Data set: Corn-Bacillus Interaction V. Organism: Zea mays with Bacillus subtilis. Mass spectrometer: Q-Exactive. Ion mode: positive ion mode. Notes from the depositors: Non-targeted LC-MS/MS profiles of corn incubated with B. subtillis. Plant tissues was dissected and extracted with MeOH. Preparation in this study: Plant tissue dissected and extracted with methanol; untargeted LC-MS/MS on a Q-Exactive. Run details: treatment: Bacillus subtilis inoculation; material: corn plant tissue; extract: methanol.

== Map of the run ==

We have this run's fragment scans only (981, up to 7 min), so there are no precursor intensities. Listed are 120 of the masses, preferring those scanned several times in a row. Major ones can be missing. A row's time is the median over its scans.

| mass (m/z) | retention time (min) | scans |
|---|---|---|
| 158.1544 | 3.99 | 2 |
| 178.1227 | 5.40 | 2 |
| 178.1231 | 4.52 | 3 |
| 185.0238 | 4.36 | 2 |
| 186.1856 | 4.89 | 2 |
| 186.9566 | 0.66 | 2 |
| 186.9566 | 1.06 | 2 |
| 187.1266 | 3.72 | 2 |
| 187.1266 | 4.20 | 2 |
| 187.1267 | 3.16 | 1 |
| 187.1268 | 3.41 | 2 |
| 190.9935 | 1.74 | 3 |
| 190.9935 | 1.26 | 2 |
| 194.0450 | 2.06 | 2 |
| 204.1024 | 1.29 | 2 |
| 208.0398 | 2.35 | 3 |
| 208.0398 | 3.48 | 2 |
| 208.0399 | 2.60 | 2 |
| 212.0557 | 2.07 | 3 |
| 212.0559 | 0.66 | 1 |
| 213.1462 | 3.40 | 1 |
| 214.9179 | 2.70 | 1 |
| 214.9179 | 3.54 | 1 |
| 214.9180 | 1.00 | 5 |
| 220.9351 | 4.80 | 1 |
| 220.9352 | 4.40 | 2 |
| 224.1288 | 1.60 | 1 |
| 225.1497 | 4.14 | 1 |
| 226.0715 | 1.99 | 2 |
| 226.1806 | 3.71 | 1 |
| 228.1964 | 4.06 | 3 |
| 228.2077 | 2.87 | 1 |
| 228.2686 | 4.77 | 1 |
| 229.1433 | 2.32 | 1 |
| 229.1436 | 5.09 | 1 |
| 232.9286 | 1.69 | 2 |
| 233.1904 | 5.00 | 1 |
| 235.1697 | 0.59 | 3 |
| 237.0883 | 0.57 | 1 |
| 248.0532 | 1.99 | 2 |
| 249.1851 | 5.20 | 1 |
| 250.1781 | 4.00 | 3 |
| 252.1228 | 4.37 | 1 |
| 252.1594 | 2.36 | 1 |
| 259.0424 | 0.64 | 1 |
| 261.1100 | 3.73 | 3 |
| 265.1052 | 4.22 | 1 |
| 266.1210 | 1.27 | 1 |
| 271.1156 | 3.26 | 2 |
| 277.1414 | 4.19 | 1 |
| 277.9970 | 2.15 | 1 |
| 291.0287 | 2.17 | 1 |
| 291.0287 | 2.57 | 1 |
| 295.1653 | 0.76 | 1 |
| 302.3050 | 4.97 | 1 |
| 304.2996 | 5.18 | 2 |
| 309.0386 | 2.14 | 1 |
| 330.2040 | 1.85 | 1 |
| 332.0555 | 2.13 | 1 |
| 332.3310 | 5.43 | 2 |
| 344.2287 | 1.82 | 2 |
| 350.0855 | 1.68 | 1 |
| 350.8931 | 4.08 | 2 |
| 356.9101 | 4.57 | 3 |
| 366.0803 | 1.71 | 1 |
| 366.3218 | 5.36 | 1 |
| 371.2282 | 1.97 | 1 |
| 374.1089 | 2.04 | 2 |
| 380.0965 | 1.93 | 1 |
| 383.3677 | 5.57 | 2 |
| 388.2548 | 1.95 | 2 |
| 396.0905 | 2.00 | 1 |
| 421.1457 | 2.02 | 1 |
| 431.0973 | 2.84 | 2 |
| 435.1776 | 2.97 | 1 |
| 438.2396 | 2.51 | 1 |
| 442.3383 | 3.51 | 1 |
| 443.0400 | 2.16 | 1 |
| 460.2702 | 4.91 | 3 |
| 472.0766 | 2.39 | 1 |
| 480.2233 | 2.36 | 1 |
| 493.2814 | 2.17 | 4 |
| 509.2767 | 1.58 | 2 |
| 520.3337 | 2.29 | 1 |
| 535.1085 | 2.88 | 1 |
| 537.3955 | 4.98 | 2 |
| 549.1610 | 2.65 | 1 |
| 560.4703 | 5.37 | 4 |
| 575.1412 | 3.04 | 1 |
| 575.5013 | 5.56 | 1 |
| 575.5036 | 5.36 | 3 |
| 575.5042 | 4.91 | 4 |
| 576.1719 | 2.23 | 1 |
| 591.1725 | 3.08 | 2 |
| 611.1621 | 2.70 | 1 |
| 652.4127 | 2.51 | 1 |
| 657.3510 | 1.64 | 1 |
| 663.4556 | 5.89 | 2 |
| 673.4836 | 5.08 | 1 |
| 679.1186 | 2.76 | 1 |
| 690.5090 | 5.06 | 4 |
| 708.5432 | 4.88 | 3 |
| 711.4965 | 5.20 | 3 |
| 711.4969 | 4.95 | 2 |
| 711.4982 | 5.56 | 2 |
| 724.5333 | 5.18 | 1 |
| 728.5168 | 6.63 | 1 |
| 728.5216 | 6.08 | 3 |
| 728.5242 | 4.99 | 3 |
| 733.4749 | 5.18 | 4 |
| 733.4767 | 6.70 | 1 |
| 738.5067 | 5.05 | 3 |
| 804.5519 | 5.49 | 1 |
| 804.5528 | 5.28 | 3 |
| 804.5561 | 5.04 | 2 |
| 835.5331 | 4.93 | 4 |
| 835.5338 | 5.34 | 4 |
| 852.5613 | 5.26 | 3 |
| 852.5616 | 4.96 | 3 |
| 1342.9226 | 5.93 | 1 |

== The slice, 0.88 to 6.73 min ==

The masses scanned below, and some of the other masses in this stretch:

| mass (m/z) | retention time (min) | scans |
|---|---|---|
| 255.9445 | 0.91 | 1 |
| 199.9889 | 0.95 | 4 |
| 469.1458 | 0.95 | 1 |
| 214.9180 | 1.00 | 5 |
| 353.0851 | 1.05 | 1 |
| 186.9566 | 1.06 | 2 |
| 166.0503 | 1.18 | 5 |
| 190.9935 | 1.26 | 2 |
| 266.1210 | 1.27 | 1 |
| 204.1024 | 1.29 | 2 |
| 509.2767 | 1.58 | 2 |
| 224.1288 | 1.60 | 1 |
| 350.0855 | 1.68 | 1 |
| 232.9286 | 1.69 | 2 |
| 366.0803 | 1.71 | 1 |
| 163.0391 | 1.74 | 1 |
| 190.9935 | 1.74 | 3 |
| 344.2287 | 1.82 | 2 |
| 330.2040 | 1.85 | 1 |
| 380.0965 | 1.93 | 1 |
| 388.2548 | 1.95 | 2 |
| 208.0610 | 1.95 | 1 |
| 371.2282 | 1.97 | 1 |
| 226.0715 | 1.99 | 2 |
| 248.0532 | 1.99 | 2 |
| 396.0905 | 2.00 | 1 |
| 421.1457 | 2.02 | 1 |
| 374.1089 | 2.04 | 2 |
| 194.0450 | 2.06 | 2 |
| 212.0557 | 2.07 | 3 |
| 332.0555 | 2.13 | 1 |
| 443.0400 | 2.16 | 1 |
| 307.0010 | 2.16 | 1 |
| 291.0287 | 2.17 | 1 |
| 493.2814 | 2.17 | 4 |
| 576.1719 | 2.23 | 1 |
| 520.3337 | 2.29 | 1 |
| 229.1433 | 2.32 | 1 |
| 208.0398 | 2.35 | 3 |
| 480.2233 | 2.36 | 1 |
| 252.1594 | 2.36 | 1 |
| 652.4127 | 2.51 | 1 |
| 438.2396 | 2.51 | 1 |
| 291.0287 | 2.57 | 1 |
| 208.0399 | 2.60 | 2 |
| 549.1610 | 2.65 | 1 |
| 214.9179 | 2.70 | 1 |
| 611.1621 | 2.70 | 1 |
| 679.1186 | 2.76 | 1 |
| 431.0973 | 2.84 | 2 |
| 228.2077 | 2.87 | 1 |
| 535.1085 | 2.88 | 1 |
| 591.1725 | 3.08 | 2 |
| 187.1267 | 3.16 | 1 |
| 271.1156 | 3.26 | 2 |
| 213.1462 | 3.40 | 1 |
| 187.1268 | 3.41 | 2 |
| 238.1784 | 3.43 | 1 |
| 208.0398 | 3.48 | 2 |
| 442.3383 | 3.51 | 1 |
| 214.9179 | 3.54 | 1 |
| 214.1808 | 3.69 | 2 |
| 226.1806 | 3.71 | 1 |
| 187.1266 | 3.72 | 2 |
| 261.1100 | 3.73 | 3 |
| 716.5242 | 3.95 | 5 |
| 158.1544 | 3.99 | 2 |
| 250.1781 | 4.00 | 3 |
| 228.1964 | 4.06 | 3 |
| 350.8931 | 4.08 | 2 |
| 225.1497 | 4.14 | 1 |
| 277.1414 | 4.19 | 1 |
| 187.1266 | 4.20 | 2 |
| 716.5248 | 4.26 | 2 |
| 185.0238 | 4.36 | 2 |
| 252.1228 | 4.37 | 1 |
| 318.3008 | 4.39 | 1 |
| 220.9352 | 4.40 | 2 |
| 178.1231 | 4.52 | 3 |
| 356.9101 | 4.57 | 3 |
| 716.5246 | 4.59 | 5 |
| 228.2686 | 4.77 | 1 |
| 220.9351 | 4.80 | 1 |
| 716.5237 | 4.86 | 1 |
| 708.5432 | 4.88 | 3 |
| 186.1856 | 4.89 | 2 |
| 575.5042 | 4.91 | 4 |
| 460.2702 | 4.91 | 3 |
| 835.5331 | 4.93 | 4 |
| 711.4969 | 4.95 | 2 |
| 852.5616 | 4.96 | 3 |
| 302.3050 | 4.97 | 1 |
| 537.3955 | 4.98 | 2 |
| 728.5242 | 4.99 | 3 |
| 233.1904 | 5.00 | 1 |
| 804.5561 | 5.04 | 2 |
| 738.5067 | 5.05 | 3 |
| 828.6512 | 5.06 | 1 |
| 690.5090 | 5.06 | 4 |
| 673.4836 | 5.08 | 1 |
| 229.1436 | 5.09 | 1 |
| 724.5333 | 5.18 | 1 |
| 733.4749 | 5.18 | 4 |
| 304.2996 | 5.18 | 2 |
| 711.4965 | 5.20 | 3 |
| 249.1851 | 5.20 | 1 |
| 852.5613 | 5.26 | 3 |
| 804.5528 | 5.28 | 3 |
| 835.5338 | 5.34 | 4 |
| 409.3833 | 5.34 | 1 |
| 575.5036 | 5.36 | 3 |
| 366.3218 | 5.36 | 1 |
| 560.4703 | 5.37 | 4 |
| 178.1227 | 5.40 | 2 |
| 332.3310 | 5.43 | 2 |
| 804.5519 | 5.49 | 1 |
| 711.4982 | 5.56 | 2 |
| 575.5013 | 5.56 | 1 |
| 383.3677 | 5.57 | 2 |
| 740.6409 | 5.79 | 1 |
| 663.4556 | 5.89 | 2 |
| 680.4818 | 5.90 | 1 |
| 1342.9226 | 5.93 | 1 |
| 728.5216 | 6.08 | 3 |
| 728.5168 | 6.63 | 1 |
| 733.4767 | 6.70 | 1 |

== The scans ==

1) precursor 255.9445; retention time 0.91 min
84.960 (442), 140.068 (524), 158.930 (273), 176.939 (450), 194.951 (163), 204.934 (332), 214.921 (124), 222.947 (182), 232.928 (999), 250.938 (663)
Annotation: Reads as inorganic or metal-containing ion. Estimated probability 0.80.

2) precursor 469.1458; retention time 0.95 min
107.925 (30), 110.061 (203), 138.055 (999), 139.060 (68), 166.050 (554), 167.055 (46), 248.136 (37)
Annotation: Reads as metal adduct ion. Estimated probability 0.52.

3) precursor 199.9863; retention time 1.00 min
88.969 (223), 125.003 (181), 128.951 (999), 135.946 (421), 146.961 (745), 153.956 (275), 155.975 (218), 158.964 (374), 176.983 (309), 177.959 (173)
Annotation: Reads as inorganic or metal-containing ion. Estimated probability 0.80.

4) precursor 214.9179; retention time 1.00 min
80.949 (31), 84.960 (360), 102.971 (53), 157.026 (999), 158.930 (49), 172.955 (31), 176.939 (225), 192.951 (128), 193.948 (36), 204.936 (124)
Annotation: Reads as inorganic or metal-containing ion. Estimated probability 0.80.

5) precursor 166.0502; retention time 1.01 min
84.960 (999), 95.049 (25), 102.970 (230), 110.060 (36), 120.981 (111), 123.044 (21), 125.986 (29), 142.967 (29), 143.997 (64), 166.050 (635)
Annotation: Likely calcium adduct ion: CaC2H12N3O3+. Estimated probability 0.59.

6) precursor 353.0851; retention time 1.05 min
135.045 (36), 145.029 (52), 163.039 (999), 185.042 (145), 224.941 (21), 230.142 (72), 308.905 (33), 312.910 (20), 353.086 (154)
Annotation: Likely Vanillic acid 4-beta-d-glucoside, COc1cc(C(=O)O)ccc1OC1OC(CO)C(O)C(O)C1O or a close isomer (C14H18O9, [M+Na]+). Estimated probability 0.77.
Peak assignments: 353.086: C14H18NaO9+ (precursor) | 185.042: C6H10NaO5+ loss of C8H8O4 | 163.039: C9H7O3+ loss of C5H11NaO6 | 145.029: C9H5O2+
Structure candidates for C14H18O9 [M+Na]+, most likely first: Vanillic acid 4-beta-d-glucoside, COc1cc(C(=O)O)ccc1OC1OC(CO)C(O)C(O)C1O 0.10 | not listed 0.90

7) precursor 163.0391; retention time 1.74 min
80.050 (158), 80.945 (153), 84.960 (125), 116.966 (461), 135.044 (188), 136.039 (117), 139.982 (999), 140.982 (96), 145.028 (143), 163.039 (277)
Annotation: Best ion formula, uncertain: C9H7O3+. Some main peaks are unassigned, so the spectrum may be mixed.

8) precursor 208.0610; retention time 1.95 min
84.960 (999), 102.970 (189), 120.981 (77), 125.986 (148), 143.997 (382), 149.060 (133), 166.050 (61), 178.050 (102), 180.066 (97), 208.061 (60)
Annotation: Best ion formula, uncertain: C10H10NO4+. Possibly formed in the source. Some main peaks are unassigned, so the spectrum may be mixed.

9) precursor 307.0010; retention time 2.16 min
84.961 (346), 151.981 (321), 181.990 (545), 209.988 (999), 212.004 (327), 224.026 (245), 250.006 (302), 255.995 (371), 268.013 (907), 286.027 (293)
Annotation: Likely iron adduct ion: FeC11H11N2O5+. This scan alone may not settle the call. Estimated probability 0.82.

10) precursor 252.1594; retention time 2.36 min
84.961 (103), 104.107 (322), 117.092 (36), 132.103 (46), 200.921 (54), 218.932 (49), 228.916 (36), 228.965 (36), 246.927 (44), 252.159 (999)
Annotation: Best ion formula, uncertain: C14H22NO3+.

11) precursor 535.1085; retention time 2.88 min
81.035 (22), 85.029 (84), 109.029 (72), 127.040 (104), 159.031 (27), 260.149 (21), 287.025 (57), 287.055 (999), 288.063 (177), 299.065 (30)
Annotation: Likely UNII-Y21Y84KXUM, O=C(O)CC(=O)OCC1OC(Oc2c(-c3ccc(O)cc3)oc3cc(O)cc(O)c3c2=O)C(O)C(O)C1O or a close isomer (C24H22O14, [M+H]+). Estimated probability 0.73. Likely class: Flavonoids.
Peak assignments: 288.063: C15H12O6+• | 287.055: C15H11O6+ | 287.025: C7H11O12+ | 109.029: C6H5O2+

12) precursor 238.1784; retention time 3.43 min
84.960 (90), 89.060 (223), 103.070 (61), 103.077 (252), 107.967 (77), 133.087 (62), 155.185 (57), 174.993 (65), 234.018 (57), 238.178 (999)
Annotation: The ion is C12H25NNaO2+. Another ion of the same compound would help confirm this.

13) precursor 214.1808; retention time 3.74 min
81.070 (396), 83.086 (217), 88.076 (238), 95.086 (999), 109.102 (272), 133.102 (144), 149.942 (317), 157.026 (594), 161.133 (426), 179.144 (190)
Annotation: The ion is C12H24NO2+. Estimated probability 0.99.
Peak assignments: 161.133: C12H17+ loss of 2 H2O + NH3 | 95.086: C7H11+ loss of C5H13NO2 | 83.086: C6H11+ loss of C6H13NO2 | 81.070: C6H9+ loss of C6H15NO2

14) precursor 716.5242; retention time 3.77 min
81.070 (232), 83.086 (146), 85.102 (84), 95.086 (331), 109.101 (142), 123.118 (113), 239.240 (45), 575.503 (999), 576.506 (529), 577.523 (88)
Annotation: Lipid: PE 34:2 (C39H74NO8P, [M+H]+).
Peak assignments: 575.503: C37H67O4+ loss of C2H8NO4P | 109.101: C8H13+ | 95.086: C7H11+ | 85.102: C6H13+ | 83.086: C6H11+ | 81.070: C6H9+

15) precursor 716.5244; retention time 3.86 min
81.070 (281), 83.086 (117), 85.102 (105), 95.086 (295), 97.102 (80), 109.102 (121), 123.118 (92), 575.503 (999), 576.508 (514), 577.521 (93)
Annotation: PE 34:2, C39H74NO8P, [M+H]+; phosphatidylethanolamine by its class-specific fragments.
Peak assignments: 577.521: C37H69O4+ loss of C2H6NO4P | 575.503: C37H67O4+ loss of C2H8NO4P | 97.102: C7H13+ | 95.086: C7H11+ | 85.102: C6H13+ | 83.086: C6H11+ | 81.070: C6H9+

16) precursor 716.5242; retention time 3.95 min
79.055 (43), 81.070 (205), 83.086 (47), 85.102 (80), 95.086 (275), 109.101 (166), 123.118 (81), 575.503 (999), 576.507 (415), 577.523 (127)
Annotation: PE 34:2, C39H74NO8P, [M+H]+; phosphatidylethanolamine by its class-specific fragments.
Peak assignments: 577.523: C37H69O4+ loss of C2H6NO4P | 575.503: C37H67O4+ loss of C2H8NO4P | 109.101: C8H13+ | 95.086: C7H11+ | 85.102: C6H13+ | 83.086: C6H11+ | 81.070: C6H9+ | 79.055: C6H7+

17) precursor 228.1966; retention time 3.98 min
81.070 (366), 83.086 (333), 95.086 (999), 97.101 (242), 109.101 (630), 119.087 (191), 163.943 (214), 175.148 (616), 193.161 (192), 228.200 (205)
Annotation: The ion is C13H26NO2+. Estimated probability 1.00.
Peak assignments: 175.148: C13H19+ loss of 2 H2O + NH3 | 109.101: C8H13+ loss of C5H13NO2 | 97.101: C7H13+ loss of C6H13NO2 | 95.086: C7H11+ loss of C6H15NO2 | 83.086: C6H11+ loss of C7H15NO2 | 81.070: C6H9+ loss of C7H17NO2

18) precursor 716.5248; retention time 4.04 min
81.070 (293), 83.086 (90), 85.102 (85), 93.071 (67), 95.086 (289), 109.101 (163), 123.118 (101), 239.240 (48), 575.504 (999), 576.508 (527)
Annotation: phosphatidylethanolamine; PE 34:2; C39H74NO8P; [M+H]+.
Peak assignments: 575.504: C37H67O4+ loss of C2H8NO4P | 109.101: C8H13+ | 95.086: C7H11+ | 93.071: C7H9+ | 85.102: C6H13+ | 83.086: C6H11+ | 81.070: C6H9+

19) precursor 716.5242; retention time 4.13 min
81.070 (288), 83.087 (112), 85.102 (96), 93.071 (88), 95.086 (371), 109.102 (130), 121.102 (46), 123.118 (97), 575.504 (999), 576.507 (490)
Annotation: PE 34:2, C39H74NO8P, [M+H]+; phosphatidylethanolamine by its class-specific fragments.
Peak assignments: 575.504: C37H67O4+ loss of C2H8NO4P | 121.102: C9H13+ | 95.086: C7H11+ | 85.102: C6H13+ | 83.087: C6H11+ | 81.070: C6H9+

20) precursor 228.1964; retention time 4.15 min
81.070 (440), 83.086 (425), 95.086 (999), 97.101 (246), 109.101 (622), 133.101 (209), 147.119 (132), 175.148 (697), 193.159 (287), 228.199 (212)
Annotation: The ion is C13H26NO2+. Estimated probability 1.00. Likely class: Fatty Acyls.
Peak assignments: 193.159: C13H21O+ loss of H2O + NH3 | 175.148: C13H19+ loss of 2 H2O + NH3 | 133.101: C10H13+ | 109.101: C8H13+ loss of C5H13NO2 | 97.101: C7H13+ loss of C6H13NO2 | 95.086: C7H11+ loss of C6H15NO2 | 83.086: C6H11+ loss of C7H15NO2 | 81.070: C6H9+ loss of C7H17NO2

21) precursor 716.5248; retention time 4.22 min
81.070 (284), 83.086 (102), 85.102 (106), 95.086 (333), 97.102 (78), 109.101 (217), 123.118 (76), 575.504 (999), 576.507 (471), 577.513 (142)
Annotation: phosphatidylethanolamine; PE 34:2; C39H74NO8P; [M+H]+. Only the total of carbons and double bonds is known.
Peak assignments: 575.504: C37H67O4+ loss of C2H8NO4P | 109.101: C8H13+ | 97.102: C7H13+ | 95.086: C7H11+ | 85.102: C6H13+ | 83.086: C6H11+ | 81.070: C6H9+

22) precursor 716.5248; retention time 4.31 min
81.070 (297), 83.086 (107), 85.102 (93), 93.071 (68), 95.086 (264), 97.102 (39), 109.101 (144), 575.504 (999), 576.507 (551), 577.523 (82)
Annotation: Fragments are those of a phosphatidylethanolamine. Mass fits PE 34:2, C39H74NO8P, as [M+H]+.
Peak assignments: 577.523: C37H69O4+ loss of C2H6NO4P | 575.504: C37H67O4+ loss of C2H8NO4P | 109.101: C8H13+ | 95.086: C7H11+ | 85.102: C6H13+ | 83.086: C6H11+ | 81.070: C6H9+

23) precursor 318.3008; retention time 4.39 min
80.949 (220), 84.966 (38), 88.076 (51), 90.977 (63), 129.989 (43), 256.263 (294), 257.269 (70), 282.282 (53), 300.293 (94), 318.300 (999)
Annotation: The ion is C18H40NO3+.

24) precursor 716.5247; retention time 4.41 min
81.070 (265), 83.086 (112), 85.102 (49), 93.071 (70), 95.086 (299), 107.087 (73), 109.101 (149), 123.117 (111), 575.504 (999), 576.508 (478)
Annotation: phosphatidylethanolamine; PE 34:2; C39H74NO8P; [M+H]+.
Peak assignments: 575.504: C37H67O4+ loss of C2H8NO4P | 123.117: C9H15+ | 109.101: C8H13+ | 107.087: C8H11+ | 95.086: C7H11+ | 93.071: C7H9+ | 85.102: C6H13+ | 83.086: C6H11+ | 81.070: C6H9+

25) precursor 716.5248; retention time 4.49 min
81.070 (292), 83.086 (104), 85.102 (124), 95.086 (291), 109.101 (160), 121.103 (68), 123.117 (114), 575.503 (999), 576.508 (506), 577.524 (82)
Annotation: PE 34:2, C39H74NO8P, [M+H]+; phosphatidylethanolamine by its class-specific fragments.
Peak assignments: 575.503: C37H67O4+ loss of C2H8NO4P | 123.117: C9H15+ | 109.101: C8H13+ | 95.086: C7H11+ | 85.102: C6H13+ | 83.086: C6H11+ | 81.070: C6H9+

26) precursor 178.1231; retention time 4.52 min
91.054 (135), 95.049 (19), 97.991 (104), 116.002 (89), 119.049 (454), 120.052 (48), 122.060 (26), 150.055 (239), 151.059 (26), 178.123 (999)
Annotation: The ion is C11H16NO+. Estimated probability 0.96.
Peak assignments: 178.123: C11H16NO+ (precursor) | 122.060: C7H8NO+ loss of C4H8 | 119.049: C8H7O+ loss of C3H9N | 95.049: C6H7O+ loss of C5H9N | 91.054: C7H7+ loss of C4H9NO

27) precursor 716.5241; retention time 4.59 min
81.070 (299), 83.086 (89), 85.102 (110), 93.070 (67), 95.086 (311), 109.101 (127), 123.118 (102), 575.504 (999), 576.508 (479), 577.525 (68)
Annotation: PE 34:2, C39H74NO8P, [M+H]+; phosphatidylethanolamine by its class-specific fragments.
Peak assignments: 575.504: C37H67O4+ loss of C2H8NO4P | 109.101: C8H13+ | 95.086: C7H11+ | 93.070: C7H9+ | 85.102: C6H13+ | 83.086: C6H11+ | 81.070: C6H9+

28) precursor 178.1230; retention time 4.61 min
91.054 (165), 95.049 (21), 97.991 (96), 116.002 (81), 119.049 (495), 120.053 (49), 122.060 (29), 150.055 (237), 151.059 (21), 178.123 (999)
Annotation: The ion is C11H16NO+. Estimated probability 0.96.
Peak assignments: 178.123: C11H16NO+ (precursor) | 122.060: C7H8NO+ loss of C4H8 | 119.049: C8H7O+ loss of C3H9N | 95.049: C6H7O+ loss of C5H9N | 91.054: C7H7+ loss of C4H9NO

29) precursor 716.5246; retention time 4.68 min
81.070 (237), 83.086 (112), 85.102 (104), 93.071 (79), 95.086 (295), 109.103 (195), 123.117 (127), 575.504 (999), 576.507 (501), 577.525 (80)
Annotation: [M+H]+ of PE 34:2, C39H74NO8P (rule-based lipid annotation).
Peak assignments: 575.504: C37H67O4+ loss of C2H8NO4P | 123.117: C9H15+ | 95.086: C7H11+ | 93.071: C7H9+ | 85.102: C6H13+ | 83.086: C6H11+ | 81.070: C6H9+

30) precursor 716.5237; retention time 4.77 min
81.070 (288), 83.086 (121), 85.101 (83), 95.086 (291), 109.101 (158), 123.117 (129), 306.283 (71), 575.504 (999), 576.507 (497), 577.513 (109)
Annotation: PE 34:2, C39H74NO8P, [M+H]+; phosphatidylethanolamine by its class-specific fragments.
Peak assignments: 575.504: C37H67O4+ loss of C2H8NO4P | 123.117: C9H15+ | 109.101: C8H13+ | 95.086: C7H11+ | 85.101: C6H13+ | 83.086: C6H11+ | 81.070: C6H9+

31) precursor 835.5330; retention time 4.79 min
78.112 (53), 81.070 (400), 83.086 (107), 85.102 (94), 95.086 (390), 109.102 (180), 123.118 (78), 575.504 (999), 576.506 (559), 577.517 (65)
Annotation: C43H80O13P+; most likely C43H79O13P as [M+H]+. No structure assigned. Estimated probability 0.96. Likely class: Glycerophospholipids.
Peak assignments: 577.517: C37H69O4+ | 575.504: C37H67O4+ | 123.118: C9H15+ | 109.102: C8H13+ | 95.086: C7H11+ | 85.102: C6H13+ | 83.086: C6H11+ | 81.070: C6H9+

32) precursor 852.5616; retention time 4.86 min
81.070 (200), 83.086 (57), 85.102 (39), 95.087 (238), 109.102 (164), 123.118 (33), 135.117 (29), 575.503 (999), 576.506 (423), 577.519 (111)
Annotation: Elutes with scan 31, and the two masses fit one molecule, C43H79O13P, as [M+H]+ there and [M+NH4]+ here. Lipid: PI 34:2 (C43H79O13P, [M+NH4]+).
Peak assignments: 577.519: C37H69O4+ | 575.503: C37H67O4+ | 109.102: C8H13+ | 95.087: C7H11+ | 83.086: C6H11+ | 81.070: C6H9+

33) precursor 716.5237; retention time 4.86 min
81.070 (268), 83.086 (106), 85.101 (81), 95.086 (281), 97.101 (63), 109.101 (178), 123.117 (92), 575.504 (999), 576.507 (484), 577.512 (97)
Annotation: Fragments are those of a phosphatidylethanolamine. Mass fits PE 34:2, C39H74NO8P, as [M+H]+.
Peak assignments: 575.504: C37H67O4+ loss of C2H8NO4P | 123.117: C9H15+ | 109.101: C8H13+ | 97.101: C7H13+ | 95.086: C7H11+ | 85.101: C6H13+ | 83.086: C6H11+ | 81.070: C6H9+

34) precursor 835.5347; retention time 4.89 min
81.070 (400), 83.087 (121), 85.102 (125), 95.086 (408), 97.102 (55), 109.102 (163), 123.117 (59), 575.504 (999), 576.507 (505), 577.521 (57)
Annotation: Comes out with scan 32, and together they fit one molecule, C43H79O13P, as [M+NH4]+ there and [M+H]+ here. That would make the ion C43H80O13P+.
Peak assignments: 577.521: C37H69O4+ | 575.504: C37H67O4+ | 123.117: C9H15+ | 109.102: C8H13+ | 97.102: C7H13+ | 95.086: C7H11+ | 85.102: C6H13+ | 81.070: C6H9+

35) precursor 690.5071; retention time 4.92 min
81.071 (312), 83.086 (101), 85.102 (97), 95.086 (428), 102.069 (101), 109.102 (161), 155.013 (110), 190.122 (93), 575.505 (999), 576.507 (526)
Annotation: The ion is C37H73NO8P+. Estimated probability 0.96.
Peak assignments: 190.122: C12H16NO+ | 109.102: C8H13+ | 95.086: C7H11+ | 85.102: C6H13+ | 83.086: C6H11+ | 81.071: C6H9+

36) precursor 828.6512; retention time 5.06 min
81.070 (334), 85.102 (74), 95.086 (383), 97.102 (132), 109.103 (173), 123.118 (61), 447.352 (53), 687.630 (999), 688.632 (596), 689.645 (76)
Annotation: Best ion formula, uncertain: C47H91NO8P+. This scan alone may not settle the call. Estimated probability 0.59.
Peak assignments: 689.645: C45H85O4+ loss of C2H6NO4P | 687.630: C45H83O4+ loss of C2H8NO4P | 97.102: C7H13+ | 95.086: C7H11+ | 85.102: C6H13+ | 81.070: C6H9+

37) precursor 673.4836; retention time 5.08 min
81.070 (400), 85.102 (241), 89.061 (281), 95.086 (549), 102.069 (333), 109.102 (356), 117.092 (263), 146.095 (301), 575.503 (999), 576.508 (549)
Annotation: Tentatively the lipid PA 34:2 (C37H69O8P, [M+H]+). Estimated probability 0.69.
Peak assignments: 575.503: C37H67O4+ loss of H3PO4 | 95.086: C7H11+ | 85.102: C6H13+ | 81.070: C6H9+

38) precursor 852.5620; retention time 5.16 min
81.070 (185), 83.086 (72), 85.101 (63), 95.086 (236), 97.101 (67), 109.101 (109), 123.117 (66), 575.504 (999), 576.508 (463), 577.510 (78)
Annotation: Level 3: PI 34:2 | C43H79O13P | [M+NH4]+.
Peak assignments: 575.504: C37H67O4+ | 123.117: C9H15+ | 109.101: C8H13+ | 97.101: C7H13+ | 95.086: C7H11+ | 85.101: C6H13+ | 83.086: C6H11+ | 81.070: C6H9+

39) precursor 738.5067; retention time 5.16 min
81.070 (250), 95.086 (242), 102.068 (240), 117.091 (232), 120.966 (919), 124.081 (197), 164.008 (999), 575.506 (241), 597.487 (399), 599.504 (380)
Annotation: Probably PE 34:2, C39H74NO8P, as [M+Na]+. Estimated probability 0.74.
Peak assignments: 575.506: C37H67O4+ loss of C2H7NNaO4P | 164.008: C2H8NNaO4P+ | 117.091: C6H13O2+ | 95.086: C7H11+ | 81.070: C6H9+

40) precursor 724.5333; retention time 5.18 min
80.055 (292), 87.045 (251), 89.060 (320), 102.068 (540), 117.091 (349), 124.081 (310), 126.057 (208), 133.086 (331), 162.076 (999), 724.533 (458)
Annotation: Unknown.

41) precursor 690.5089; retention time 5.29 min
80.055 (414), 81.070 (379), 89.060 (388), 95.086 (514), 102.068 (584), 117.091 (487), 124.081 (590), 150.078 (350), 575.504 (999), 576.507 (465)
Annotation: This mass peaks at the same time as that of scan 37, and together they fit one molecule, C37H69O8P, as [M+H]+ there and [M+NH4]+ here. That would make the ion C37H73NO8P+.
Peak assignments: 117.091: C6H13O2+ | 95.086: C7H11+ | 81.070: C6H9+

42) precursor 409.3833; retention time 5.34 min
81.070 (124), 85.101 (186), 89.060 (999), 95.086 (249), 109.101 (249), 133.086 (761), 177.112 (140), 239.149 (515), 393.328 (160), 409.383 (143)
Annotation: The ion is C30H49+. This scan alone may not settle the call. Some main peaks are unassigned, so the spectrum may be mixed.

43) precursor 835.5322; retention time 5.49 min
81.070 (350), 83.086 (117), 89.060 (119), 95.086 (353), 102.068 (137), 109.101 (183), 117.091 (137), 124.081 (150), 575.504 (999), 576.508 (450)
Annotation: This mass peaks at the same time as that of scan 38, and the two masses fit one molecule, C43H79O13P, as [M+NH4]+ there and [M+H]+ here. So this ion is probably C43H80O13P+.
Peak assignments: 575.504: C37H67O4+ | 117.091: C6H13O2+ | 109.101: C8H13+ | 95.086: C7H11+ | 89.060: C4H9O2+ | 83.086: C6H11+ | 81.070: C6H9+

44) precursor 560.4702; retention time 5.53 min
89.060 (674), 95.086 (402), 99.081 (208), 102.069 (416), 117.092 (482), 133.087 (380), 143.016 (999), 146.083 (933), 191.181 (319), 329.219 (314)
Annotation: [M+NH4]+ of C32H62O4S; a weak lead is dodecyl 3-(3-oxo-3-tetradecoxypropyl)sulfanylpropanoate, CCCCCCCCCCCCCCOC(=O)CCSCCC(=O)OCCCCCCCCCCCC or something close to it. This scan alone may not settle the call. Estimated probability 0.61.
Peak assignments: 143.016: C6H7O2S+ | 99.081: C6H11O+ | 95.086: C7H11+

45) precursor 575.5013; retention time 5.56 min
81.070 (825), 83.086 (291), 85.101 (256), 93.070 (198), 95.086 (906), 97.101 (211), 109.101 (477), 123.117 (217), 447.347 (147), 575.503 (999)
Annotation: Best ion formula, uncertain: C37H67O4+. The call may need more than this one scan. Estimated probability 0.56.
Peak assignments: 575.503: C37H67O4+ (precursor) | 447.347: C28H47O4+ loss of C9H20 | 123.117: C9H15+ | 109.101: C8H13+ | 97.101: C7H13+ | 95.086: C7H11+ | 93.070: C7H9+ | 85.101: C6H13+ | 83.086: C6H11+ | 81.070: C6H9+

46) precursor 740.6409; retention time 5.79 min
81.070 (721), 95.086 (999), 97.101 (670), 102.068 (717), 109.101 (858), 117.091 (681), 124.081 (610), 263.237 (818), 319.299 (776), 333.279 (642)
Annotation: Best ion formula, uncertain: C44H86NO7+. Estimated probability 0.63.
Peak assignments: 333.279: C22H37O2+ | 319.299: C22H39O+ | 263.237: C18H31O+ | 117.091: C6H13O2+ | 109.101: C8H13+ | 97.101: C7H13+ | 95.086: C7H11+ | 81.070: C6H9+

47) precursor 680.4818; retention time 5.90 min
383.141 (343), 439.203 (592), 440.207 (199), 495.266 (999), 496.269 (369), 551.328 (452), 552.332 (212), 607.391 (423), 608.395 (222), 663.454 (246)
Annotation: [M+NH4]+ of C42H63O4P, probably Tris(2,4-di-tert-butylphenyl)phosphate, CC(C)(C)c1ccc(OP(=O)(Oc2ccc(C(C)(C)C)cc2C(C)(C)C)Oc2ccc(C(C)(C)C)cc2C(C)(C)C)c(C(C)(C)C)c1. Estimated probability 0.84. Likely class: Organic phosphoric acids and derivatives.
Peak assignments: 663.454: C42H64O4P+ loss of NH3 | 607.391: C38H56O4P+ loss of C4H11N | 551.328: C34H48O4P+ loss of C8H19N | 495.266: C30H40O4P+ loss of C12H27N | 439.203: C26H32O4P+ | 383.141: C22H24O4P+
Structure candidates for C42H63O4P [M+NH4]+, most likely first: Tris(2,4-di-tert-butylphenyl)phosphate, CC(C)(C)c1ccc(OP(=O)(Oc2ccc(C(C)(C)C)cc2C(C)(C)C)Oc2ccc(C(C)(C)C)cc2C(C)(C)C)c(C(C)(C)C)c1 0.84 | not listed 0.16

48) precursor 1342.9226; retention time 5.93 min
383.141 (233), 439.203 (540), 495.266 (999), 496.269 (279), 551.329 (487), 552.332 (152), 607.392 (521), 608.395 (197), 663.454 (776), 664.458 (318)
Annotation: Elutes with scan 47, and the two masses fit one molecule, C42H63O4P, as [M+NH4]+ there and [2M+NH4]+ here. So this ion is probably C84H130NO8P2+.

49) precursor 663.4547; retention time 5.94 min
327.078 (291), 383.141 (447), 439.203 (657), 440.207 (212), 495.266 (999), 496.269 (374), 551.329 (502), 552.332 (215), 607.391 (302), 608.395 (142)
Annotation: Elutes with scan 47, and the two masses fit one molecule, C42H63O4P, as [M+NH4]+ there and [M+H]+ here. Neutral formula C42H63O4P ([M+H]+); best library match Tris(2,4-di-tert-butylphenyl)phosphate, SMILES CC(C)(C)c1ccc(OP(=O)(Oc2ccc(C(C)(C)C)cc2C(C)(C)C)Oc2ccc(C(C)(C)C)cc2C(C)(C)C)c(C(C)(C)C)c1. Class: Organic acids and derivatives > Organic phosphoric acids and derivatives.
Peak assignments: 607.391: C38H56O4P+ loss of C4H8 | 551.329: C34H48O4P+ loss of C8H16 | 495.266: C30H40O4P+ loss of C12H24 | 439.203: C26H32O4P+ | 383.141: C22H24O4P+ | 327.078: C18H16O4P+

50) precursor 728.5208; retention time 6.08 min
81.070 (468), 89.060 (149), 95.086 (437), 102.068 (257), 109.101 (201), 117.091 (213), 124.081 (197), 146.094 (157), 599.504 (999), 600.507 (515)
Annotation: Best ion formula, uncertain: C40H75NO8P+. Estimated probability 0.79.
Peak assignments: 599.504: C39H67O4+ | 117.091: C6H13O2+ | 109.101: C8H13+ | 95.086: C7H11+ | 81.070: C6H9+

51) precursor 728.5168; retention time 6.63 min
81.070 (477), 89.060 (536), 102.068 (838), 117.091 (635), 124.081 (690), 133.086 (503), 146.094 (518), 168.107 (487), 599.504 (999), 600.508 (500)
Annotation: Best ion formula, uncertain: C36H74NO13+. The call may need more than this one scan. Estimated probability 0.66.
Peak assignments: 133.086: C6H13O3+ | 117.091: C6H13O2+ | 89.060: C4H9O2+ | 81.070: C6H9+

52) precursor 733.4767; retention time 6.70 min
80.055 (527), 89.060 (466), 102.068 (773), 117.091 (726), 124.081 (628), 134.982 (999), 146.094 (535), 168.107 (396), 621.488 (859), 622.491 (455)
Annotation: [M+Na]+ of C40H71O8P; a weak lead is CCCCCC=CCC=CCCCCCCCC(=O)OCC(COP(=O)(O)OC)OC(=O)CCCCCCCC=CCC=CCCCCC or something close to it. This scan alone may not settle the call. Estimated probability 0.58.
Peak assignments: 134.982: CH5NaO4P+ | 117.091: C6H13O2+

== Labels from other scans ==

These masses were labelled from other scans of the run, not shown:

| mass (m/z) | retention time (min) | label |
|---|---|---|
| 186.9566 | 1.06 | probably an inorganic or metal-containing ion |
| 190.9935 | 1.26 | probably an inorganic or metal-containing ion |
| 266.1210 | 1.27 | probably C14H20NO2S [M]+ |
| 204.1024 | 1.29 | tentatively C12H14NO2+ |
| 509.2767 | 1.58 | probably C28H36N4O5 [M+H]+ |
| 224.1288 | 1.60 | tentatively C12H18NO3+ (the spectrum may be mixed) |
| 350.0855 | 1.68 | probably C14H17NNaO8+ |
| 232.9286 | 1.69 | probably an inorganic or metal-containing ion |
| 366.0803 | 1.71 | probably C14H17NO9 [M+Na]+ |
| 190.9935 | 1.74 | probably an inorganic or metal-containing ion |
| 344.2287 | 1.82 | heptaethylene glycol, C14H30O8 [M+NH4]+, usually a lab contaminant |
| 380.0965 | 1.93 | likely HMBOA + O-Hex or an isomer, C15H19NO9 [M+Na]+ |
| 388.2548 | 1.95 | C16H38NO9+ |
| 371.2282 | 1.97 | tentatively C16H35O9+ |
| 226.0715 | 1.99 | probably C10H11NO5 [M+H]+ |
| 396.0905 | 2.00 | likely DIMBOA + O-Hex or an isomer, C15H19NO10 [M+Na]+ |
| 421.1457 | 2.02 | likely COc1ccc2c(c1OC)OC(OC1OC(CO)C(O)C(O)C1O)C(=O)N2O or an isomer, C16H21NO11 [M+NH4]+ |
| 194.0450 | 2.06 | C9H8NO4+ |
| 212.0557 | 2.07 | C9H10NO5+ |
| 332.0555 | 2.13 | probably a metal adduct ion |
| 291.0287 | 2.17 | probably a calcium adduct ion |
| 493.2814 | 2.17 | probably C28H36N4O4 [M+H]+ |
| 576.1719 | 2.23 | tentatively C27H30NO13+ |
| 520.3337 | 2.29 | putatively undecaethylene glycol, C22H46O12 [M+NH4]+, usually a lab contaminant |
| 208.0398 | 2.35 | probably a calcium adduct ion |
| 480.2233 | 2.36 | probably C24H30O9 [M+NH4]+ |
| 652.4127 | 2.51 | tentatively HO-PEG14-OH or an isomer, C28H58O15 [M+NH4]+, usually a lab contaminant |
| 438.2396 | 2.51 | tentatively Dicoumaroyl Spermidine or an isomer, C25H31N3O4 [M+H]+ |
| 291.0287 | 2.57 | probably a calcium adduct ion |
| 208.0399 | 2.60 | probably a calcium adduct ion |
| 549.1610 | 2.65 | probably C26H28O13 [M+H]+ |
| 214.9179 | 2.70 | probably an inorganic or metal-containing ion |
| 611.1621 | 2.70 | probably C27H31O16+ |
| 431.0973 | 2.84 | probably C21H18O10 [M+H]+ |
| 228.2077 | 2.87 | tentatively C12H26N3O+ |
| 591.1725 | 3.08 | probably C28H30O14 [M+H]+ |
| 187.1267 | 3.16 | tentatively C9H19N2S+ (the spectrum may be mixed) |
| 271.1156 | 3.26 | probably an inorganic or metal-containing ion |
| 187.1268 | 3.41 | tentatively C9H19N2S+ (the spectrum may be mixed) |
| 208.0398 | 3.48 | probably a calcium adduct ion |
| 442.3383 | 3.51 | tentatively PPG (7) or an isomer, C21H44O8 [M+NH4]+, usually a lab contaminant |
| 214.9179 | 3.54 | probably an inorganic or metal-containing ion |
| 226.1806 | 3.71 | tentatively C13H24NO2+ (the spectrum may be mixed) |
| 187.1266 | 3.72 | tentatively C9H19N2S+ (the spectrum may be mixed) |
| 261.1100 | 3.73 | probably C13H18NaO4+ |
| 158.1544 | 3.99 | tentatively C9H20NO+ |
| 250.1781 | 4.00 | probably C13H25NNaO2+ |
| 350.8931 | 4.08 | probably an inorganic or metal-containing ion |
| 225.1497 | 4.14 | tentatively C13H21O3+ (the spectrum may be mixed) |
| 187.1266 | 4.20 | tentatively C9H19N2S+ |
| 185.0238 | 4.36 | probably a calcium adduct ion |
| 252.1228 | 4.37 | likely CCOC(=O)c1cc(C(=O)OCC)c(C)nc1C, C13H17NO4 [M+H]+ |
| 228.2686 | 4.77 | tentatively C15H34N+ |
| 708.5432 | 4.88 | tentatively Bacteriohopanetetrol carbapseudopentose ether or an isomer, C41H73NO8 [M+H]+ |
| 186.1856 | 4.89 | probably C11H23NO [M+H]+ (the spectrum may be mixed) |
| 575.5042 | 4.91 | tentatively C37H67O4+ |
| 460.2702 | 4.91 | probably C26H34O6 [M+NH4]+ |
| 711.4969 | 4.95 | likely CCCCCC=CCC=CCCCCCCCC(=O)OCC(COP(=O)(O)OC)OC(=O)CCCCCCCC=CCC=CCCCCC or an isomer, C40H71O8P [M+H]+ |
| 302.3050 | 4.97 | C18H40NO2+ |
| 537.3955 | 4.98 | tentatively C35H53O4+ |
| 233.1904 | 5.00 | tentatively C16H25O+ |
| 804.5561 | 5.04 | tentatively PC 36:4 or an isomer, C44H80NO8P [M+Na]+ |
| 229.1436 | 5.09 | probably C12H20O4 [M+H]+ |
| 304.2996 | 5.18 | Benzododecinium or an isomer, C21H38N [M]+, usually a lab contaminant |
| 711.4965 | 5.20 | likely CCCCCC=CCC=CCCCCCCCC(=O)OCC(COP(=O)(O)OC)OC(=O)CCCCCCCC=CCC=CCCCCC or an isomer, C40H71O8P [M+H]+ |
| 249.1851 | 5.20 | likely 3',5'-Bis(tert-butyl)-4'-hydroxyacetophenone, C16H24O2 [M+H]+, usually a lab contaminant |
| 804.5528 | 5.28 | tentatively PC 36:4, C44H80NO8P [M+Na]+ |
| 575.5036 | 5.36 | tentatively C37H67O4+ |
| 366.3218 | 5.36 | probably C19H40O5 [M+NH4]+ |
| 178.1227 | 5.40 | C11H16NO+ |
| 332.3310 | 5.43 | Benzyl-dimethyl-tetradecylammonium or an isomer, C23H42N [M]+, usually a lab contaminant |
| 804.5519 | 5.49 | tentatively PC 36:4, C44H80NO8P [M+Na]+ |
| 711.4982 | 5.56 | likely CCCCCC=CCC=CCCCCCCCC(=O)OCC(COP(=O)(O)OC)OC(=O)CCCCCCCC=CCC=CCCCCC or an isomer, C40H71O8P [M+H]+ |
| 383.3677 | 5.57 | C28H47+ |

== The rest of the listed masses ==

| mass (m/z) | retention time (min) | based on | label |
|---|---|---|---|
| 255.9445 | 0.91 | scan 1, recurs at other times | probably an inorganic or metal-containing ion (perhaps background, or a peak's tail) |
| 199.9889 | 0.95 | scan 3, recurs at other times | probably an inorganic or metal-containing ion (perhaps background, or a peak's tail) |
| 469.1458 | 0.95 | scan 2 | probably a metal adduct ion |
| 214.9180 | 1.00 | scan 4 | probably an inorganic or metal-containing ion |
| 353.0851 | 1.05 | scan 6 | likely Vanillic acid 4-beta-d-glucoside or an isomer, C14H18O9 [M+Na]+ |
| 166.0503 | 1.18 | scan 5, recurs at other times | probably a calcium adduct ion (perhaps background, or a peak's tail) |
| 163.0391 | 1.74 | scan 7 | tentatively C9H7O3+ (the spectrum may be mixed) |
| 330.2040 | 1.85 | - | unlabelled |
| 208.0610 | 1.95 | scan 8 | tentatively C10H10NO4+ (the spectrum may be mixed) |
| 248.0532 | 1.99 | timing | probably [M+Na]+ of the molecule that gives 226.0715 (C10H11NO5) |
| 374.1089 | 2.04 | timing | probably [M+H]+ of the molecule that gives 396.0905 (likely DIMBOA + O-Hex or an isomer) |
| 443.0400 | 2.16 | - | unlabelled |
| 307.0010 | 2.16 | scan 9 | probably an iron adduct ion |
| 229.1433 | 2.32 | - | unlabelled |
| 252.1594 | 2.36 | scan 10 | tentatively C14H22NO3+ |
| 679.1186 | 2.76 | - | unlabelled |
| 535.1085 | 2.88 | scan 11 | likely UNII-Y21Y84KXUM or an isomer, C24H22O14 [M+H]+ |
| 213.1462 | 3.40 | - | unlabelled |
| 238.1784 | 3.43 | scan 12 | probably C12H25NNaO2+ |
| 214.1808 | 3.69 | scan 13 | C12H24NO2+ |
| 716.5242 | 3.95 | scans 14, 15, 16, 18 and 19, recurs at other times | PE 34:2, C39H74NO8P [M+H]+ (perhaps background, or a peak's tail) |
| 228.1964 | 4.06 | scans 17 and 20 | C13H26NO2+ |
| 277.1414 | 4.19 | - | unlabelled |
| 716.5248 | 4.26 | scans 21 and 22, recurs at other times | PE 34:2, C39H74NO8P [M+H]+ (perhaps background, or a peak's tail) |
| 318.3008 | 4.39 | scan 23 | probably C18H40NO3+ |
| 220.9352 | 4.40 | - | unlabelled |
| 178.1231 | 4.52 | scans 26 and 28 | C11H16NO+ |
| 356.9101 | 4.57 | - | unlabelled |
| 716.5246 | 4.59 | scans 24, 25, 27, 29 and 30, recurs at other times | PE 34:2, C39H74NO8P [M+H]+ (perhaps background, or a peak's tail) |
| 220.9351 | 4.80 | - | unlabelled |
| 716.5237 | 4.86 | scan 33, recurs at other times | PE 34:2, C39H74NO8P [M+H]+ (perhaps background, or a peak's tail) |
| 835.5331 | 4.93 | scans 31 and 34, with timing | probably [M+H]+ of the molecule that gives 852.5616 (PI 34:2) |
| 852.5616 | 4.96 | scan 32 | PI 34:2, C43H79O13P [M+NH4]+ |
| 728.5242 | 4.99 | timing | probably [M+NH4]+ of the molecule that gives 711.4969 (C40H71O8P) |
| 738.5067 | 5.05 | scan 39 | likely PE 34:2, C39H74NO8P [M+Na]+ |
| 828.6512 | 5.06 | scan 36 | tentatively C47H91NO8P+ |
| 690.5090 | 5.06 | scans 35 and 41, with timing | probably [M+NH4]+ of the molecule that gives 673.4836 (tentatively PA 34:2) |
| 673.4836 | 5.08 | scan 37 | tentatively PA 34:2, C37H69O8P [M+H]+ |
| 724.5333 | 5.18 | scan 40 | unlabelled |
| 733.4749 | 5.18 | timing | probably [M+Na]+ of the molecule that gives 711.4965 (C40H71O8P) |
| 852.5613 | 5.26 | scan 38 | PI 34:2, C43H79O13P [M+NH4]+ |
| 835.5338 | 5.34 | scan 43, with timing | probably [M+H]+ of the molecule that gives 852.5613 (PI 34:2) |
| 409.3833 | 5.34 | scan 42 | probably C30H49+ (the spectrum may be mixed) |
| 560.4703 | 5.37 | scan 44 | tentatively dodecyl 3-(3-oxo-3-tetradecoxypropyl)sulfanylpropanoate or an isomer, C32H62O4S [M+NH4]+, usually a lab contaminant |
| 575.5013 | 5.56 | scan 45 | tentatively C37H67O4+ |
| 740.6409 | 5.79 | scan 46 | tentatively C44H86NO7+ |
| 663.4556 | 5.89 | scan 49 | putatively Tris(2,4-di-tert-butylphenyl)phosphate, C42H63O4P [M+H]+, usually a lab contaminant |
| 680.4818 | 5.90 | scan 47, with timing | probably [M+NH4]+ of the molecule that gives 663.4556 (putatively Tris(2,4-di-tert-butylphenyl)phosphate), usually a lab contaminant |
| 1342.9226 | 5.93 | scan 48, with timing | probably [2M+NH4]+ of the molecule that gives 663.4556 (putatively Tris(2,4-di-tert-butylphenyl)phosphate), usually a lab contaminant |
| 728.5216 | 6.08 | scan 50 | tentatively C40H75NO8P+ |
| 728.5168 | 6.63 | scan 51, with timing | tentatively C36H74NO13+, though it may just be [M+NH4]+ of the molecule that gives 733.4767 (C40H71O8P) |
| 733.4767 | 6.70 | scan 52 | tentatively CCCCCC=CCC=CCCCCCCCC(=O)OCC(COP(=O)(O)OC)OC(=O)CCCCCCCC=CCC=CCCCCC or an isomer, C40H71O8P [M+Na]+ |

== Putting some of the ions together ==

- At 1.99 min, 2 masses probably come from one molecule, C10H11NO5: 226.0715 [M+H]+ and 248.0532 [M+Na]+.
- At 2.00 min, 2 masses probably come from one molecule, likely DIMBOA + O-Hex or an isomer (C15H19NO10): 396.0905 [M+Na]+ and 374.1089 [M+H]+.
- At 4.95 min, 2 masses probably come from one molecule, likely CCCCCC=CCC=CCCCCCCCC(=O)OCC(COP(=O)(O)OC)OC(=O)CCCCCCCC=CCC=CCCCCC or an isomer (C40H71O8P): 711.4969 [M+H]+ and 728.5242 [M+NH4]+.
- At 4.96 min, 2 masses probably come from one molecule, PI 34:2 (C43H79O13P): 852.5616 [M+NH4]+ and 835.5331 [M+H]+.
- At 5.08 min, 2 masses probably come from one molecule, tentatively PA 34:2 (C37H69O8P): 673.4836 [M+H]+ and 690.5090 [M+NH4]+.
- At 5.20 min, 2 masses probably come from one molecule, likely CCCCCC=CCC=CCCCCCCCC(=O)OCC(COP(=O)(O)OC)OC(=O)CCCCCCCC=CCC=CCCCCC or an isomer (C40H71O8P): 711.4965 [M+H]+ and 733.4749 [M+Na]+.
- At 5.26 min, 2 masses probably come from one molecule, PI 34:2 (C43H79O13P): 852.5613 [M+NH4]+ and 835.5338 [M+H]+.
- At 5.89 min, 3 masses probably come from one molecule, putatively Tris(2,4-di-tert-butylphenyl)phosphate (C42H63O4P), usually a lab contaminant: 663.4556 [M+H]+, 680.4818 [M+NH4]+ and 1342.9226 [2M+NH4]+.